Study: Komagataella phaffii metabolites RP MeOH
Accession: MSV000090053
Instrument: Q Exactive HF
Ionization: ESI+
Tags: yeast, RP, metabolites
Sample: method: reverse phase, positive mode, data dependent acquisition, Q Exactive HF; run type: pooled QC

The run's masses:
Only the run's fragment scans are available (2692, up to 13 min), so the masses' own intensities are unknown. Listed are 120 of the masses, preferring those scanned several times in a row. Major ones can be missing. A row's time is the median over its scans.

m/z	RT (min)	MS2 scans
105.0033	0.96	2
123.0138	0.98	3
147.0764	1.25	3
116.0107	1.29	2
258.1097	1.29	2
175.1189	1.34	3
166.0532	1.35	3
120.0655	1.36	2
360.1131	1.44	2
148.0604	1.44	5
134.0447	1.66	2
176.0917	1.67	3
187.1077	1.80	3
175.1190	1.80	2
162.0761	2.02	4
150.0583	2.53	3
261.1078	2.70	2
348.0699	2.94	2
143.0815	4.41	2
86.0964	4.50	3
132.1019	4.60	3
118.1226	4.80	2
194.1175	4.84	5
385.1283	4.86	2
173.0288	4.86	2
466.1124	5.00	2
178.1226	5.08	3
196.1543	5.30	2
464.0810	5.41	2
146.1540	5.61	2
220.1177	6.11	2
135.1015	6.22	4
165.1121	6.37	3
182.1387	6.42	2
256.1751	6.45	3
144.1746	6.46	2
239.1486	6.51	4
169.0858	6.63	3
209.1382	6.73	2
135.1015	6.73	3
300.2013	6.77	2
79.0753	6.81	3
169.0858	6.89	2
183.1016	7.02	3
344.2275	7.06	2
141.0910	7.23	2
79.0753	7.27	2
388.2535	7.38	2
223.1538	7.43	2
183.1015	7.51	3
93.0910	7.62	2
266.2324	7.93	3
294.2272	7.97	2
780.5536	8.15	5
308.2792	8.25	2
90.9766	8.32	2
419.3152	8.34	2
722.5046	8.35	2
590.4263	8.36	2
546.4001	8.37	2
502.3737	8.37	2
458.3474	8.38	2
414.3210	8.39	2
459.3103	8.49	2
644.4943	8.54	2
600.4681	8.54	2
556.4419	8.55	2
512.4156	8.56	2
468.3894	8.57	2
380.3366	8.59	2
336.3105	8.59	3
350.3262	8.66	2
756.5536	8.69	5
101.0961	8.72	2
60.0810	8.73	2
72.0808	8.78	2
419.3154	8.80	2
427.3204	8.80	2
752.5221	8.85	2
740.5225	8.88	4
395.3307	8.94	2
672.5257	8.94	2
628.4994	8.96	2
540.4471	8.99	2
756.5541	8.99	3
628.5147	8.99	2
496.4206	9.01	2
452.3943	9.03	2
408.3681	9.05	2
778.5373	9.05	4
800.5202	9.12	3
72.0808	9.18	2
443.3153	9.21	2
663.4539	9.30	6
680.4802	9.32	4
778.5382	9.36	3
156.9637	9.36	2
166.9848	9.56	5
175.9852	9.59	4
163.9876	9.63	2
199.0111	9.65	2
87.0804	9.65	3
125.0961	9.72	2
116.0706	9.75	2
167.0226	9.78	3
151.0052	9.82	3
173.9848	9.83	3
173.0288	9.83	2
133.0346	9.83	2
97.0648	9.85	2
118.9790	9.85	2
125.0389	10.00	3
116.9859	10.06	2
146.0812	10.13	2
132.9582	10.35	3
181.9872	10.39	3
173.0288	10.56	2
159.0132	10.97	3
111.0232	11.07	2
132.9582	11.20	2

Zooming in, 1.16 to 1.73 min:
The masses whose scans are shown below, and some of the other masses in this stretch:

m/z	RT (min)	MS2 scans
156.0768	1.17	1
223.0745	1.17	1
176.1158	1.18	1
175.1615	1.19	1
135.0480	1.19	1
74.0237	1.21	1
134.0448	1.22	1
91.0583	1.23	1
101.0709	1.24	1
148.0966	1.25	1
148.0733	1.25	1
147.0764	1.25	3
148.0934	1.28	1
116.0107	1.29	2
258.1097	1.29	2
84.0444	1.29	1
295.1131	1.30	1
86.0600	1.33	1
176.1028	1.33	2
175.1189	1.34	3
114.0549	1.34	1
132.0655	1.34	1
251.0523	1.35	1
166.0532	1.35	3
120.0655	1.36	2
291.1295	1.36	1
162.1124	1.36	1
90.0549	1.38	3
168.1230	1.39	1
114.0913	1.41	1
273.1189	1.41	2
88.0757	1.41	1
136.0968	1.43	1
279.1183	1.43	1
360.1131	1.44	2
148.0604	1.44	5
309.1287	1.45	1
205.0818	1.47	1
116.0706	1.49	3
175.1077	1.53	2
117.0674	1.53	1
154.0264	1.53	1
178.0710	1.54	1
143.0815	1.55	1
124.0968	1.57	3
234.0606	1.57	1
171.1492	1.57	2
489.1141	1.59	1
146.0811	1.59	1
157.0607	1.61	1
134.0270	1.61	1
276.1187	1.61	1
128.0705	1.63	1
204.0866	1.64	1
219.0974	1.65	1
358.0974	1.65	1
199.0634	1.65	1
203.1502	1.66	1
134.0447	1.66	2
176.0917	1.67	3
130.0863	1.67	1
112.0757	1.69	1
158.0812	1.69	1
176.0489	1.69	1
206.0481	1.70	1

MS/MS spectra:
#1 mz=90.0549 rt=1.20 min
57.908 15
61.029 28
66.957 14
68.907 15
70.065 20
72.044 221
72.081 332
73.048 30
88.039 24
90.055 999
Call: C3H8NO2+; most likely C3H7NO2 as [M+H]+. No structure assigned.

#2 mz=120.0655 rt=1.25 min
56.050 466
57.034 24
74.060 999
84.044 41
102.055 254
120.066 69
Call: C4H10NO3+; most likely C4H9NO3 as [M+H]+. No structure assigned. (p = 1.00). Likely class: Carboxylic acids and derivatives.
Candidates for C4H9NO3 [M+H]+, with the chance of each: threonine, CC(O)C(N)C(=O)O 0.13; not listed 0.87
Assigned peaks: m/z 56.050 C3H6N+ loss of CH2O2 + H2O; m/z 74.060 C3H8NO+ loss of CH2O2; m/z 84.044 C4H6NO+ loss of 2 H2O; m/z 102.055 C4H8NO2+ loss of H2O; m/z 120.066 precursor

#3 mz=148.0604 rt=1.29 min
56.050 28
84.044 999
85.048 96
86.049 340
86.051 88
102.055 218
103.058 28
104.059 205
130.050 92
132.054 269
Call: [M+H]+ of C5H9NO4, probably glutamic acid, NC(CCC(=O)O)C(=O)O. (p = 0.84).
Candidates for C5H9NO4 [M+H]+, with the chance of each: glutamic acid, NC(CCC(=O)O)C(=O)O 0.84; not listed 0.16
Assigned peaks: m/z 84.044 C4H6NO+ loss of CH2O2 + H2O; m/z 102.055 C4H8NO2+ loss of CH2O2; m/z 130.050 C5H8NO3+ loss of H2O

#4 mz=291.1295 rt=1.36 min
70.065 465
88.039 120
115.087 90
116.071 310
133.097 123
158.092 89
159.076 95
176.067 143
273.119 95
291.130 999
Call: C10H18N4O6, seen as [M+H]+. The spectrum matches Argininosuccinic acid, N=C(NCCCC(N)C(=O)O)NC(CC(=O)O)C(=O)O (MSI level 2). Isomers are not excluded.
Assigned peaks: m/z 70.065 C4H8N+; m/z 88.039 C3H6NO2+; m/z 115.087 C5H11N2O+; m/z 116.071 C5H10NO2+ (*CCCC(N)C(=O)O); m/z 133.097 C5H13N2O2+ (*NCCCC(N)C(=O)O); m/z 159.076 C6H11N2O3+; m/z 176.067 C5H10N3O4+ (*NC(=N)NC(CC(=O)O)C(=O)O); m/z 273.119 C10H17N4O5+ loss of H2O; m/z 291.130 precursor

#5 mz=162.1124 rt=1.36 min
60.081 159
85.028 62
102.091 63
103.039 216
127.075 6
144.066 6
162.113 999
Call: The ion is C7H16NO3+. (p = 1.00).
Assigned peaks: m/z 60.081 C3H10N+; m/z 85.028 C4H5O2+; m/z 102.091 C5H12NO+ loss of C2H4O2; m/z 103.039 C4H7O3+ loss of C3H9N; m/z 162.113 precursor

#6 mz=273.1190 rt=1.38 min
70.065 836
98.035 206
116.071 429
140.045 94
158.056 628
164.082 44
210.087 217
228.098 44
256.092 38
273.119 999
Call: Comes out with scan 4, and together they fit one molecule, C10H18N4O6, as [M+H]+ there and [M+H-H2O]+ here. So this ion is probably C10H17N4O5+.
Assigned peaks: m/z 70.065 C4H8N+; m/z 98.035 C3H4N3O+; m/z 116.071 C5H10NO2+; m/z 140.045 C5H6N3O2+; m/z 158.056 C5H8N3O3+; m/z 164.082 C8H10N3O+; m/z 210.087 C9H12N3O3+ loss of CH5NO2; m/z 228.098 C9H14N3O4+ loss of CH3NO; m/z 256.092 C10H14N3O5+ loss of NH3; m/z 273.119 precursor

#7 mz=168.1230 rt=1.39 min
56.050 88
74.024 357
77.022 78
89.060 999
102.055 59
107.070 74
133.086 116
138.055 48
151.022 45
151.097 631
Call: The ion is C6H18NO4+. (p = 0.99).
Assigned peaks: m/z 89.060 C4H9O2+; m/z 107.070 C4H11O3+ loss of C2H7NO; m/z 133.086 C6H13O3+ loss of H2O + NH3; m/z 151.097 C6H15O4+ loss of NH3

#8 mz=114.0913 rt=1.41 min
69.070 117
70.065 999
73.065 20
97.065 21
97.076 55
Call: The ion is C6H12NO+. (p = 0.99).
Candidates, with the chance of each: 5-amino-4-methylpentanoic acid, CC(CN)CCC(=O)O as [M+H-H2O]+ 0.26; 2,4,5-trimethyl-2,5-dihydro-1,3-oxazole, CC1=NC(C)OC1C as [M+H]+ 0.05; 4-amino-3-methylpentanoic acid, CC(N)C(C)CC(=O)O as [M+H-H2O]+ 0.04; 5-amino-3-methylpentanoic acid, CC(CCN)CC(=O)O as [M+H-H2O]+ 0.03; not listed 0.62
Assigned peaks: m/z 69.070 C5H9+ loss of CH3NO; m/z 70.065 C4H8N+ loss of C2H4O

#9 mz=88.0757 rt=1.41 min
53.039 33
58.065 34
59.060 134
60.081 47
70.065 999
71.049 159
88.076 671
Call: Ion formula probably C4H10NO+. May be an in-source fragment. (p = 0.82).
Assigned peaks: m/z 60.081 C3H10N+ loss of CO; m/z 70.065 C4H8N+ loss of H2O; m/z 71.049 C4H7O+ loss of NH3; m/z 88.076 precursor

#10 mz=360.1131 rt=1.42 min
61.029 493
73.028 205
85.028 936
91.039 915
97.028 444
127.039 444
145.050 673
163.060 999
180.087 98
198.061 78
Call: C11H22NO12+; most likely C11H18O12 as [M+NH4]+. No structure assigned. (p = 0.83).
Assigned peaks: m/z 61.029 C2H5O2+; m/z 73.028 C3H5O2+; m/z 85.028 C4H5O2+; m/z 91.039 C3H7O3+; m/z 97.028 C5H5O2+; m/z 127.039 C6H7O3+; m/z 145.050 C6H9O4+; m/z 163.060 C6H11O5+; m/z 180.087 C6H14NO5+; m/z 198.061 C5H12NO7+

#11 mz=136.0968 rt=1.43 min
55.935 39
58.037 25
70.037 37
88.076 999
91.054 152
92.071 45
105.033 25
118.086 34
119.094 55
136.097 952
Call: C5H14NO3+; most likely C5H13NO3 as [M+H]+. No structure assigned. (p = 0.74).
Assigned peaks: m/z 88.076 C4H10NO+ loss of CH4O2; m/z 92.071 C3H10NO2+ loss of C2H4O; m/z 136.097 precursor

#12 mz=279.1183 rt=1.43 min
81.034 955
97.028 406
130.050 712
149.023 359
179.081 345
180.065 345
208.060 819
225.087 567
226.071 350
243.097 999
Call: C10H19N2O7+; most likely C10H18N2O7 as [M+H]+. No structure assigned. (p = 0.96).
Assigned peaks: m/z 81.034 C5H5O+; m/z 97.028 C5H5O2+; m/z 130.050 C5H8NO3+; m/z 149.023 C8H5O3+; m/z 179.081 C9H11N2O2+; m/z 180.065 C9H10NO3+; m/z 208.060 C10H10NO4+; m/z 225.087 C10H13N2O4+ loss of 3 H2O; m/z 226.071 C10H12NO5+ loss of 2 H2O + NH3; m/z 243.097 C10H15N2O5+ loss of 2 H2O

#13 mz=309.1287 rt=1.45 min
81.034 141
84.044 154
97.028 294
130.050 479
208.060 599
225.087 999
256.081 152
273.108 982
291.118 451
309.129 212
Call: C11H21N2O8+; most likely C11H20N2O8 as [M+H]+. No structure assigned. (p = 0.96). Likely class: Carboxylic acids and derivatives.
Candidates for C11H20N2O8 [M+H]+, with the chance of each: NC(=O)CCC(NCC(=O)C(O)C(O)C(O)CO)C(=O)O 0.11; NC(=O)CCC(NC(C=O)C(O)C(O)C(O)CO)C(=O)O (in silico) 0.11; NC(CCC(=O)NC(C=O)C(O)C(O)C(O)CO)C(=O)O 0.04; not listed 0.74
Assigned peaks: m/z 81.034 C5H5O+; m/z 84.044 C4H6NO+; m/z 97.028 C5H5O2+; m/z 130.050 C5H8NO3+; m/z 208.060 C10H10NO4+; m/z 225.087 C10H13N2O4+; m/z 256.081 C11H14NO6+ loss of 2 H2O + NH3; m/z 273.108 C11H17N2O6+ loss of 2 H2O; m/z 291.118 C11H19N2O7+ loss of H2O; m/z 309.129 precursor

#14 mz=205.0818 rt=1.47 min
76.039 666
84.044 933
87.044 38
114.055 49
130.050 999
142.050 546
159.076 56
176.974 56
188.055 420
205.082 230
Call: Putatively Glutamylglycine (C7H12N2O5, [M+H]+): NC(CCC(=O)NCC(=O)O)C(=O)O.
Assigned peaks: m/z 76.039 C2H6NO2+; m/z 84.044 C4H6NO+; m/z 114.055 C5H8NO2+ loss of C2H5NO3; m/z 130.050 C5H8NO3+ loss of C2H5NO2; m/z 142.050 C6H8NO3+ loss of CH5NO2; m/z 159.076 C6H11N2O3+ loss of CH2O2; m/z 188.055 C7H10NO5+ loss of NH3; m/z 205.082 precursor

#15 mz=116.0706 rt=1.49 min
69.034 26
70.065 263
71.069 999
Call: The ion is C5H10NO2+. May be an in-source fragment. Much of the strong signal is not assigned to this ion.

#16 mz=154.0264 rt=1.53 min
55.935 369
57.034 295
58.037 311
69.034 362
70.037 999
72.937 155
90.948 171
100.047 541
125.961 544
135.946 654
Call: The ion is C5H9KNO2+. Another ion of the same compound would help confirm this. Much of the strong signal is not assigned to this ion.

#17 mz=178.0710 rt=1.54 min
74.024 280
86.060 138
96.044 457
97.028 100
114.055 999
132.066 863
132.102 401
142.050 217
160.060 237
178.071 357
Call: The ion is C6H12NO5+. (p = 1.00).
Assigned peaks: m/z 74.024 C2H4NO2+; m/z 86.060 C4H8NO+ loss of C2H4O4; m/z 96.044 C5H6NO+; m/z 97.028 C5H5O2+; m/z 114.055 C5H8NO2+ loss of CH2O2 + H2O; m/z 132.066 C5H10NO3+ loss of CH2O2; m/z 142.050 C6H8NO3+ loss of 2 H2O; m/z 160.060 C6H10NO4+ loss of H2O; m/z 178.071 precursor

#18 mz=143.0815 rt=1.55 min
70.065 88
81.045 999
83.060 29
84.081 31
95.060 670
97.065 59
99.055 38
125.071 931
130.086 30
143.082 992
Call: C6H11N2O2+; most likely C6H10N2O2 as [M+H]+. No structure assigned. (p = 0.98).
Assigned peaks: m/z 70.065 C4H8N+ loss of C2H3NO2; m/z 81.045 C4H5N2+ loss of C2H6O2; m/z 95.060 C5H7N2+ loss of CH4O2; m/z 125.071 C6H9N2O+ loss of H2O; m/z 143.082 precursor

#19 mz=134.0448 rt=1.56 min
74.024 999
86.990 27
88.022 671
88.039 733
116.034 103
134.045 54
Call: Best structure, with high confidence: Aspartic acid, NC(CC(=O)O)C(=O)O (C4H7NO4, [M+H]+). (p = 0.93).
Candidates for C4H7NO4 [M+H]+, with the chance of each: Aspartic acid, NC(CC(=O)O)C(=O)O 0.93; not listed 0.07
Assigned peaks: m/z 74.024 C2H4NO2+ loss of C2H4O2; m/z 88.039 C3H6NO2+ loss of CH2O2; m/z 116.034 C4H6NO3+ loss of H2O; m/z 134.045 precursor

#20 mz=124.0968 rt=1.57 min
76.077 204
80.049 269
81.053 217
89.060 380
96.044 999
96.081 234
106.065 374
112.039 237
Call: Precursor loses H2O + NH3 to 89.060.

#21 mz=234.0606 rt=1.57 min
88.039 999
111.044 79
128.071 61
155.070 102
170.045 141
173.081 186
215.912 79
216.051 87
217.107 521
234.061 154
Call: The ion is C8H12NO7+. (p = 0.90). Likely class: Carboxylic acids and derivatives.
Candidates for C8H11NO7 [M+H]+, with the chance of each: 2-(3-carboxypropanoylamino)butanedioic acid, O=C(O)CCC(=O)NC(CC(=O)O)C(=O)O 0.13; not listed 0.87
Assigned peaks: m/z 88.039 C3H6NO2+; m/z 111.044 C6H7O2+; m/z 128.071 C6H10NO2+; m/z 170.045 C7H8NO4+ loss of CH2O2 + H2O; m/z 216.051 C8H10NO6+ loss of H2O; m/z 234.061 precursor

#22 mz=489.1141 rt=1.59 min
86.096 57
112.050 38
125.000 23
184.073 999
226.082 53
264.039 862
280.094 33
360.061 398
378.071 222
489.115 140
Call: [M]+ of Citicoline (C14H27N4O11P2); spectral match. C[N+](C)(C)CCOP(=O)(O)OP(=O)(O)OCC1OC(n2ccc(N)nc2=O)C(O)C1O.
Assigned peaks: m/z 86.096 C5H12N+; m/z 112.050 C4H6N3O+ (*n1ccc(N)nc1=O); m/z 125.000 C2H6O4P+; m/z 184.073 C5H15NO4P+ phosphocholine head group; m/z 226.082 C9H12N3O4+ (*CC1OC(n2ccc(N)nc2=O)C(O)C1O); m/z 280.094 C10H19NO6P+; m/z 360.061 C10H20NO9P2+; m/z 489.115 precursor

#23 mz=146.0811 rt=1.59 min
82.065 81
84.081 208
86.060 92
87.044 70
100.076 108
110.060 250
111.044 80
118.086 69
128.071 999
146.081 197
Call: C6H12NO3+; most likely C6H11NO3 as [M+H]+. No structure assigned. (p = 0.84).
Assigned peaks: m/z 82.065 C5H8N+ loss of CH2O2 + H2O; m/z 84.081 C5H10N+ loss of CH2O3; m/z 86.060 C4H8NO+ loss of C2H4O2; m/z 87.044 C4H7O2+ loss of C2H5NO; m/z 100.076 C5H10NO+ loss of CH2O2; m/z 110.060 C6H8NO+ loss of 2 H2O; m/z 111.044 C6H7O2+ loss of H2O + NH3; m/z 118.086 C5H12NO2+ loss of CO; m/z 128.071 C6H10NO2+ loss of H2O; m/z 146.081 precursor

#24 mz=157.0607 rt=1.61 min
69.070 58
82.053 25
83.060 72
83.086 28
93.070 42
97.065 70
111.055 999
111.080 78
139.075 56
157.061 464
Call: Tentatively O=C(O)C(O)Cc1c[nH]cn1 (C6H8N2O3, [M+H]+). (p = 0.70).
Candidates for C6H8N2O3 [M+H]+, with the chance of each: O=C(O)C(O)Cc1c[nH]cn1 0.70; 2-hydroxy-3-(1H-pyrazol-5-yl)propanoic acid, O=C(O)C(O)Cc1ccn[nH]1 0.03; not listed 0.27
Assigned peaks: m/z 69.070 C5H9+ loss of CN2O3; m/z 83.060 C4H7N2+ loss of C2H2O3; m/z 111.055 C5H7N2O+ loss of CH2O2; m/z 157.061 precursor

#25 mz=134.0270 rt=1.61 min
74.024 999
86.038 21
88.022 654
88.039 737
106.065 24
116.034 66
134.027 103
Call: [M+H]+ of C4H7NO2S, probably Thiazolidine-4-carboxylic acid, O=C(O)C1CSCN1. (p = 0.84). Likely class: Carboxylic acids and derivatives.
Candidates for C4H7NO2S [M+H]+, with the chance of each: Thiazolidine-4-carboxylic acid, O=C(O)C1CSCN1 0.84; 2-amino-4-sulfanylidenebutanoic acid, NC(CC=S)C(=O)O 0.05; not listed 0.11
Assigned peaks: m/z 74.024 C2H4NO2+ loss of C2H4S; m/z 88.022 C3H6NS+ loss of CH2O2; m/z 88.039 C3H6NO2+ loss of CH2S; m/z 134.027 precursor

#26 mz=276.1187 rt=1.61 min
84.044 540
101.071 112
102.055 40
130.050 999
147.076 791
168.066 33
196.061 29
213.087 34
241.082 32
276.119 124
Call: The ion is C10H18N3O6+. (p = 1.00).
Assigned peaks: m/z 84.044 C4H6NO+; m/z 101.071 C4H9N2O+; m/z 130.050 C5H8NO3+; m/z 147.076 C5H11N2O3+; m/z 276.119 precursor

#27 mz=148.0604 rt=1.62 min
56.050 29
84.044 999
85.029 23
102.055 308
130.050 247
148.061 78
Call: C5H9NO4, seen as [M+H]+. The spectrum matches glutamic acid, NC(CCC(=O)O)C(=O)O (MSI level 2).
Assigned peaks: m/z 56.050 C3H6N+ loss of C2H4O4; m/z 84.044 C4H6NO+ loss of CH2O2 + H2O; m/z 85.029 C4H5O2+ loss of CH5NO2; m/z 102.055 C4H8NO2+ loss of CH2O2; m/z 130.050 C5H8NO3+ loss of H2O; m/z 148.061 precursor

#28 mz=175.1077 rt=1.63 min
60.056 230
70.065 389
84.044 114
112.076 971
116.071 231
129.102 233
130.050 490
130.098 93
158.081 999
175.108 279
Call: C7H15N2O3+; most likely C7H14N2O3 as [M+H]+. No structure assigned. (p = 0.73). Likely class: Carboxylic acids and derivatives.
Candidates for C7H14N2O3 [M+H]+, with the chance of each: N-Alpha-Acetyl-Ornithine, CC(=O)NC(CCCN)C(=O)O 0.21; Glutamine, N-ethyl-, CCNC(CCC(N)=O)C(=O)O 0.03; not listed 0.76
Assigned peaks: m/z 70.065 C4H8N+; m/z 84.044 C4H6NO+ loss of C3H9NO2; m/z 112.076 C6H10NO+ loss of CH5NO2; m/z 116.071 C5H10NO2+ loss of C2H5NO; m/z 129.102 C6H13N2O+ loss of CH2O2; m/z 130.050 C5H8NO3+ loss of C2H7N; m/z 158.081 C7H12NO3+ loss of NH3; m/z 175.108 precursor

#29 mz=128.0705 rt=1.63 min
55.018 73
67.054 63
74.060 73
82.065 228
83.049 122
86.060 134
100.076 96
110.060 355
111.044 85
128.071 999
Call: Appears at about the same time as scan 23, and together they fit one molecule, C6H11NO3, as [M+H]+ there and [M+H-H2O]+ here. That would make the ion C6H10NO2+.
Assigned peaks: m/z 55.018 C3H3O+ loss of C3H7NO; m/z 67.054 C5H7+ loss of CH3NO2; m/z 74.060 C3H8NO+ loss of C3H2O; m/z 82.065 C5H8N+ loss of CH2O2; m/z 83.049 C5H7O+ loss of CH3NO; m/z 86.060 C4H8NO+ loss of C2H2O; m/z 100.076 C5H10NO+ loss of CO; m/z 110.060 C6H8NO+ loss of H2O; m/z 111.044 C6H7O2+ loss of NH3; m/z 128.071 precursor

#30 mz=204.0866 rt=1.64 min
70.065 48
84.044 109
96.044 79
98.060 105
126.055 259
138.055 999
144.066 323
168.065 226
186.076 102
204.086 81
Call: The ion is C8H14NO5+. (p = 1.00).
Assigned peaks: m/z 70.065 C4H8N+; m/z 84.044 C4H6NO+; m/z 96.044 C5H6NO+; m/z 98.060 C5H8NO+; m/z 126.055 C6H8NO2+ loss of C2H6O3; m/z 138.055 C7H8NO2+; m/z 144.066 C6H10NO3+ loss of C2H4O2; m/z 168.065 C8H10NO3+ loss of 2 H2O; m/z 186.076 C8H12NO4+ loss of H2O; m/z 204.086 precursor

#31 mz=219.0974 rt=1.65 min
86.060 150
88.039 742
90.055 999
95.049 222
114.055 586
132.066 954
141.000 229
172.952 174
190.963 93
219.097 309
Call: C8H15N2O5+; most likely C8H14N2O5 as [M+H]+. No structure assigned. (p = 0.93).
Assigned peaks: m/z 86.060 C4H8NO+; m/z 88.039 C3H6NO2+; m/z 90.055 C3H8NO2+; m/z 95.049 C6H7O+; m/z 114.055 C5H8NO2+; m/z 132.066 C5H10NO3+ loss of C3H5NO2; m/z 219.097 precursor

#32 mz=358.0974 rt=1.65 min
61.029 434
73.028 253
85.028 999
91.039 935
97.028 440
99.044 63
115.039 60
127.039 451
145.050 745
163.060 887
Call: Small ions: 163.060 C6H11O5+, 145.050 C6H9O4+, 127.039 C6H7O3+, 115.039 C5H7O3+, 99.044 C5H7O2+, 97.028 C5H5O2+, 91.039 C3H7O3+, 85.028 C4H5O2+, 73.028 C3H5O2+, 61.029 C2H5O2+. Possible markers: 163.060 (hexose oxonium). Ranked ion formulas (unconfirmed): C12H24NO7S2+ 0.10.

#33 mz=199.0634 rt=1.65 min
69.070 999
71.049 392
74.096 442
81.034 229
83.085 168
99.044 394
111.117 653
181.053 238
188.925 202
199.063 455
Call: Precursor loses H2O to 181.053. Small ions: 83.085 C6H11+, 81.034 C5H5O+, 71.049 C4H7O+, 69.070 C5H9+.

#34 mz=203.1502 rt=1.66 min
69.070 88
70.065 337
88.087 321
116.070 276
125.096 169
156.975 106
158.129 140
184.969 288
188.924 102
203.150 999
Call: Tentatively N,N-dimethylarginine, [H]N=C(NCCCC(N)C(=O)O)N(C)C or a related isomer (C8H18N4O2, [M+H]+). (p = 0.55).
Candidates for C8H18N4O2 [M+H]+, with the chance of each: N,N-dimethylarginine, [H]N=C(NCCCC(N)C(=O)O)N(C)C 0.33; Symmetric dimethylarginine, CN=C(NC)NCCCC(N)C(=O)O 0.07; not listed 0.60
Assigned peaks: m/z 69.070 C5H9+; m/z 70.065 C4H8N+; m/z 88.087 C3H10N3+; m/z 116.070 C5H10NO2+ loss of C3H9N3; m/z 158.129 C7H16N3O+ loss of CH3NO; m/z 203.150 precursor

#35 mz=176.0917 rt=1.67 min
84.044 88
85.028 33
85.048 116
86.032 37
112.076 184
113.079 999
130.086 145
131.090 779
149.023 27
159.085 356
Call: C7H14NO4+; most likely C7H13NO4 as [M+H]+. No structure assigned. Much of the strong signal is not assigned to this ion.

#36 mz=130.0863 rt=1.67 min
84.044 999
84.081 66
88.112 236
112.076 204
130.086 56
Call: The ion is C6H12NO2+. (p = 1.00).
Assigned peaks: m/z 84.044 C4H6NO+ loss of C2H6O; m/z 84.081 C5H10N+ loss of CH2O2; m/z 112.076 C6H10NO+ loss of H2O; m/z 130.086 precursor

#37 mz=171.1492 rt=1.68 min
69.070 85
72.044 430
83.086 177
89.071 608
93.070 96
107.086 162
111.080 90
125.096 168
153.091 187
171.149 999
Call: Tentatively 3-Cyclohexyl-1,1-dimethylurea, CN(C)C(=O)NC1CCCCC1 or a related isomer (C9H18N2O, [M+H]+). This scan alone may not settle the call. (p = 0.51).
Candidates for C9H18N2O [M+H]+, with the chance of each: 3-Cyclohexyl-1,1-dimethylurea, CN(C)C(=O)NC1CCCCC1 0.47; N,N,4,4,6-pentamethyl-5,6-dihydro-1,3-oxazin-2-amine, CC1CC(C)(C)N=C(N(C)C)O1 0.04; not listed 0.49
Assigned peaks: m/z 69.070 C5H9+; m/z 72.044 C3H6NO+ loss of C6H13N; m/z 83.086 C6H11+ loss of C3H8N2O; m/z 89.071 C3H9N2O+ loss of C6H10; m/z 93.070 C7H9+; m/z 107.086 C8H11+; m/z 111.080 C7H11O+ loss of C2H8N2; m/z 125.096 C8H13O+ loss of CH6N2; m/z 171.149 precursor

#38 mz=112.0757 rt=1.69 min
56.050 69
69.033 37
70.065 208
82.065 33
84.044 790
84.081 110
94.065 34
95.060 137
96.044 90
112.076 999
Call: C6H10NO+; most likely C6H9NO as [M+H]+. No structure assigned. (p = 0.77).
Assigned peaks: m/z 56.050 C3H6N+ loss of C3H4O; m/z 69.033 C4H5O+ loss of C2H5N; m/z 70.065 C4H8N+ loss of C2H2O; m/z 82.065 C5H8N+ loss of CH2O; m/z 84.044 C4H6NO+ loss of C2H4; m/z 84.081 C5H10N+ loss of CO; m/z 94.065 C6H8N+ loss of H2O; m/z 96.044 C5H6NO+ loss of CH4; m/z 112.076 precursor

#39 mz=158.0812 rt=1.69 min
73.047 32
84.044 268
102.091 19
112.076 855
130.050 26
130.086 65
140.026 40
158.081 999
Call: Appears at about the same time as scan 35, and the two masses fit one molecule, C7H13NO4, as [M+H]+ there and [M+H-H2O]+ here. The ion is then C7H12NO3+.
Assigned peaks: m/z 84.044 C4H6NO+ loss of C3H6O2; m/z 112.076 C6H10NO+ loss of CH2O2; m/z 130.086 C6H12NO2+ loss of CO; m/z 158.081 precursor

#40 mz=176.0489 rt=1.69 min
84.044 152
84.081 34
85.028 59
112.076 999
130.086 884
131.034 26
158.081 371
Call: Small ions: 112.076 C6H10NO+, 85.028 C4H5O2+, 84.044 C4H6NO+. Possible markers: 84.044 (glutamate or glutamine fragment).

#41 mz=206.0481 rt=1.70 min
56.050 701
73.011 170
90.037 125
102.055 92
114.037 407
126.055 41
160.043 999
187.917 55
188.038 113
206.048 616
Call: C7H12NO4S+; most likely C7H11NO4S as [M+H]+. No structure assigned. (p = 0.97). Likely class: Carboxylic acids and derivatives.
Candidates for C7H11NO4S [M+H]+, with the chance of each: CC1(C(=O)O)NC(C(=O)O)CCS1 (in silico) 0.16; 1,4-thiazepane-3,5-dicarboxylic acid, O=C(O)C1CCSCC(C(=O)O)N1 0.16; 2-ethyl-1,3-thiazolidine-2,4-dicarboxylic acid, CCC1(C(=O)O)NC(C(=O)O)CS1 0.04; not listed 0.64
Assigned peaks: m/z 56.050 C3H6N+; m/z 73.011 C3H5S+; m/z 90.037 C3H8NS+; m/z 102.055 C4H8NO2+; m/z 114.037 C5H8NS+ loss of C2H4O4; m/z 126.055 C6H8NO2+ loss of CH4O2S; m/z 160.043 C6H10NO2S+ loss of CH2O2; m/z 188.038 C7H10NO3S+ loss of H2O; m/z 206.048 precursor

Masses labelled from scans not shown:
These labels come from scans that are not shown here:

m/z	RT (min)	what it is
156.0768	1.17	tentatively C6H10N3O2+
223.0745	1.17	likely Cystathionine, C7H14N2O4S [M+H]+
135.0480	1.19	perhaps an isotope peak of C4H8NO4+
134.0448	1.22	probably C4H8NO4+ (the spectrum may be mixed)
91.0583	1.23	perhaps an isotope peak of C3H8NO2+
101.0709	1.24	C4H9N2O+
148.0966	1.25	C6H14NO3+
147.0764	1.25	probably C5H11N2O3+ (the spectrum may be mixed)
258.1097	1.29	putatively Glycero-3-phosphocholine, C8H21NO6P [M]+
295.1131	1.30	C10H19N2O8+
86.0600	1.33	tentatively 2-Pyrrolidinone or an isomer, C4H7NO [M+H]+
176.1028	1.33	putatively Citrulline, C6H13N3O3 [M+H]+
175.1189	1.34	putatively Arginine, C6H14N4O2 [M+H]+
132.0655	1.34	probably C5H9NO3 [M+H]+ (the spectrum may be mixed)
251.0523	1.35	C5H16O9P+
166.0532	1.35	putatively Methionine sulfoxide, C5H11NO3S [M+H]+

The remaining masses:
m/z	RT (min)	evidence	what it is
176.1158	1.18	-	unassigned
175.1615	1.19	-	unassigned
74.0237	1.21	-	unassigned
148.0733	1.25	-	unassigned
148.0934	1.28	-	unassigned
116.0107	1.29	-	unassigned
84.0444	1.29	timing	probably [M+H-2H2O]+ of the molecule that gives 120.0655 (C4H9NO3)
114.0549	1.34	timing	probably [M+H-H2O]+ of the molecule that gives 132.0655 (C5H9NO3)
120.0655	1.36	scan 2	probably C4H9NO3 [M+H]+
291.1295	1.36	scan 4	putatively Argininosuccinic acid, C10H18N4O6 [M+H]+
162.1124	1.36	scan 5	C7H16NO3+
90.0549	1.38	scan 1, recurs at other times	probably C3H7NO2 [M+H]+ (perhaps background, or a peak's tail)
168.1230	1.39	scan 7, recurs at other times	C6H18NO4+ (perhaps background, or a peak's tail)
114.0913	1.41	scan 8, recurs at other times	C6H12NO+ (perhaps background, or a peak's tail)
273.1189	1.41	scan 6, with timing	probably [M+H-H2O]+ of the molecule that gives 291.1295 (putatively Argininosuccinic acid)
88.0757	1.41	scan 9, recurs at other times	tentatively C4H10NO+ (perhaps background, or a peak's tail)
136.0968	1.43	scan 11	probably C5H13NO3 [M+H]+
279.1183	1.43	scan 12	probably C10H18N2O7 [M+H]+
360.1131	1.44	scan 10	probably C11H18O12 [M+NH4]+
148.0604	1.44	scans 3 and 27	likely glutamic acid, C5H9NO4 [M+H]+
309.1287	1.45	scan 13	probably C11H20N2O8 [M+H]+
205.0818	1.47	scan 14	putatively Glutamylglycine, C7H12N2O5 [M+H]+
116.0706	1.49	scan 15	probably C5H10NO2+ (the spectrum may be mixed)
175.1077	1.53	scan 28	probably C7H14N2O3 [M+H]+
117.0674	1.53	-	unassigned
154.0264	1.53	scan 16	probably C5H9KNO2+ (the spectrum may be mixed)
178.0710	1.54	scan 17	C6H12NO5+
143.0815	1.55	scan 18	probably C6H10N2O2 [M+H]+
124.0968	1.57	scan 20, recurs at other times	unassigned (perhaps background, or a peak's tail)
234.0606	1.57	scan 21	C8H12NO7+
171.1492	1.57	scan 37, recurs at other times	tentatively 3-Cyclohexyl-1,1-dimethylurea or an isomer, C9H18N2O [M+H]+ (perhaps background, or a peak's tail)
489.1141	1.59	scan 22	putatively Citicoline, C14H27N4O11P2 [M]+
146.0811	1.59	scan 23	probably C6H11NO3 [M+H]+
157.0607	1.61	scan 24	tentatively O=C(O)C(O)Cc1c[nH]cn1, C6H8N2O3 [M+H]+
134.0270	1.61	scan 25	likely Thiazolidine-4-carboxylic acid, C4H7NO2S [M+H]+
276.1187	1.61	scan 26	C10H18N3O6+
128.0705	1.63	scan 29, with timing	probably [M+H-H2O]+ of the molecule that gives 146.0811 (C6H11NO3)
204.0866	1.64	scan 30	C8H14NO5+
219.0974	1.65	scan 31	probably C8H14N2O5 [M+H]+
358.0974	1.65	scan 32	unassigned
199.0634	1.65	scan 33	unassigned
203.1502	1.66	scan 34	tentatively N,N-dimethylarginine or an isomer, C8H18N4O2 [M+H]+
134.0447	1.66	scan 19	Aspartic acid, C4H7NO4 [M+H]+
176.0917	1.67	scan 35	probably C7H13NO4 [M+H]+ (the spectrum may be mixed)
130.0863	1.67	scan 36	C6H12NO2+
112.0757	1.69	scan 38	probably C6H9NO [M+H]+
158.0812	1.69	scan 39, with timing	probably [M+H-H2O]+ of the molecule that gives 176.0917 (C7H13NO4)
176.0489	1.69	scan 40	unassigned
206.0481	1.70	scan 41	probably C7H11NO4S [M+H]+

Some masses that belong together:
- At 1.34 min, 2 masses probably come from one molecule, C5H9NO3: 132.0655 [M+H]+ and 114.0549 [M+H-H2O]+.
- At 1.36 min, 2 masses probably come from one molecule, C4H9NO3: 120.0655 [M+H]+ and 84.0444 [M+H-2H2O]+.
- At 1.36 min, 2 masses probably come from one molecule, putatively Argininosuccinic acid (C10H18N4O6): 291.1295 [M+H]+ and 273.1189 [M+H-H2O]+.
- At 1.59 min, 2 masses probably come from one molecule, C6H11NO3: 146.0811 [M+H]+ and 128.0705 [M+H-H2O]+.
- At 1.67 min, 2 masses probably come from one molecule, C7H13NO4: 176.0917 [M+H]+ and 158.0812 [M+H-H2O]+.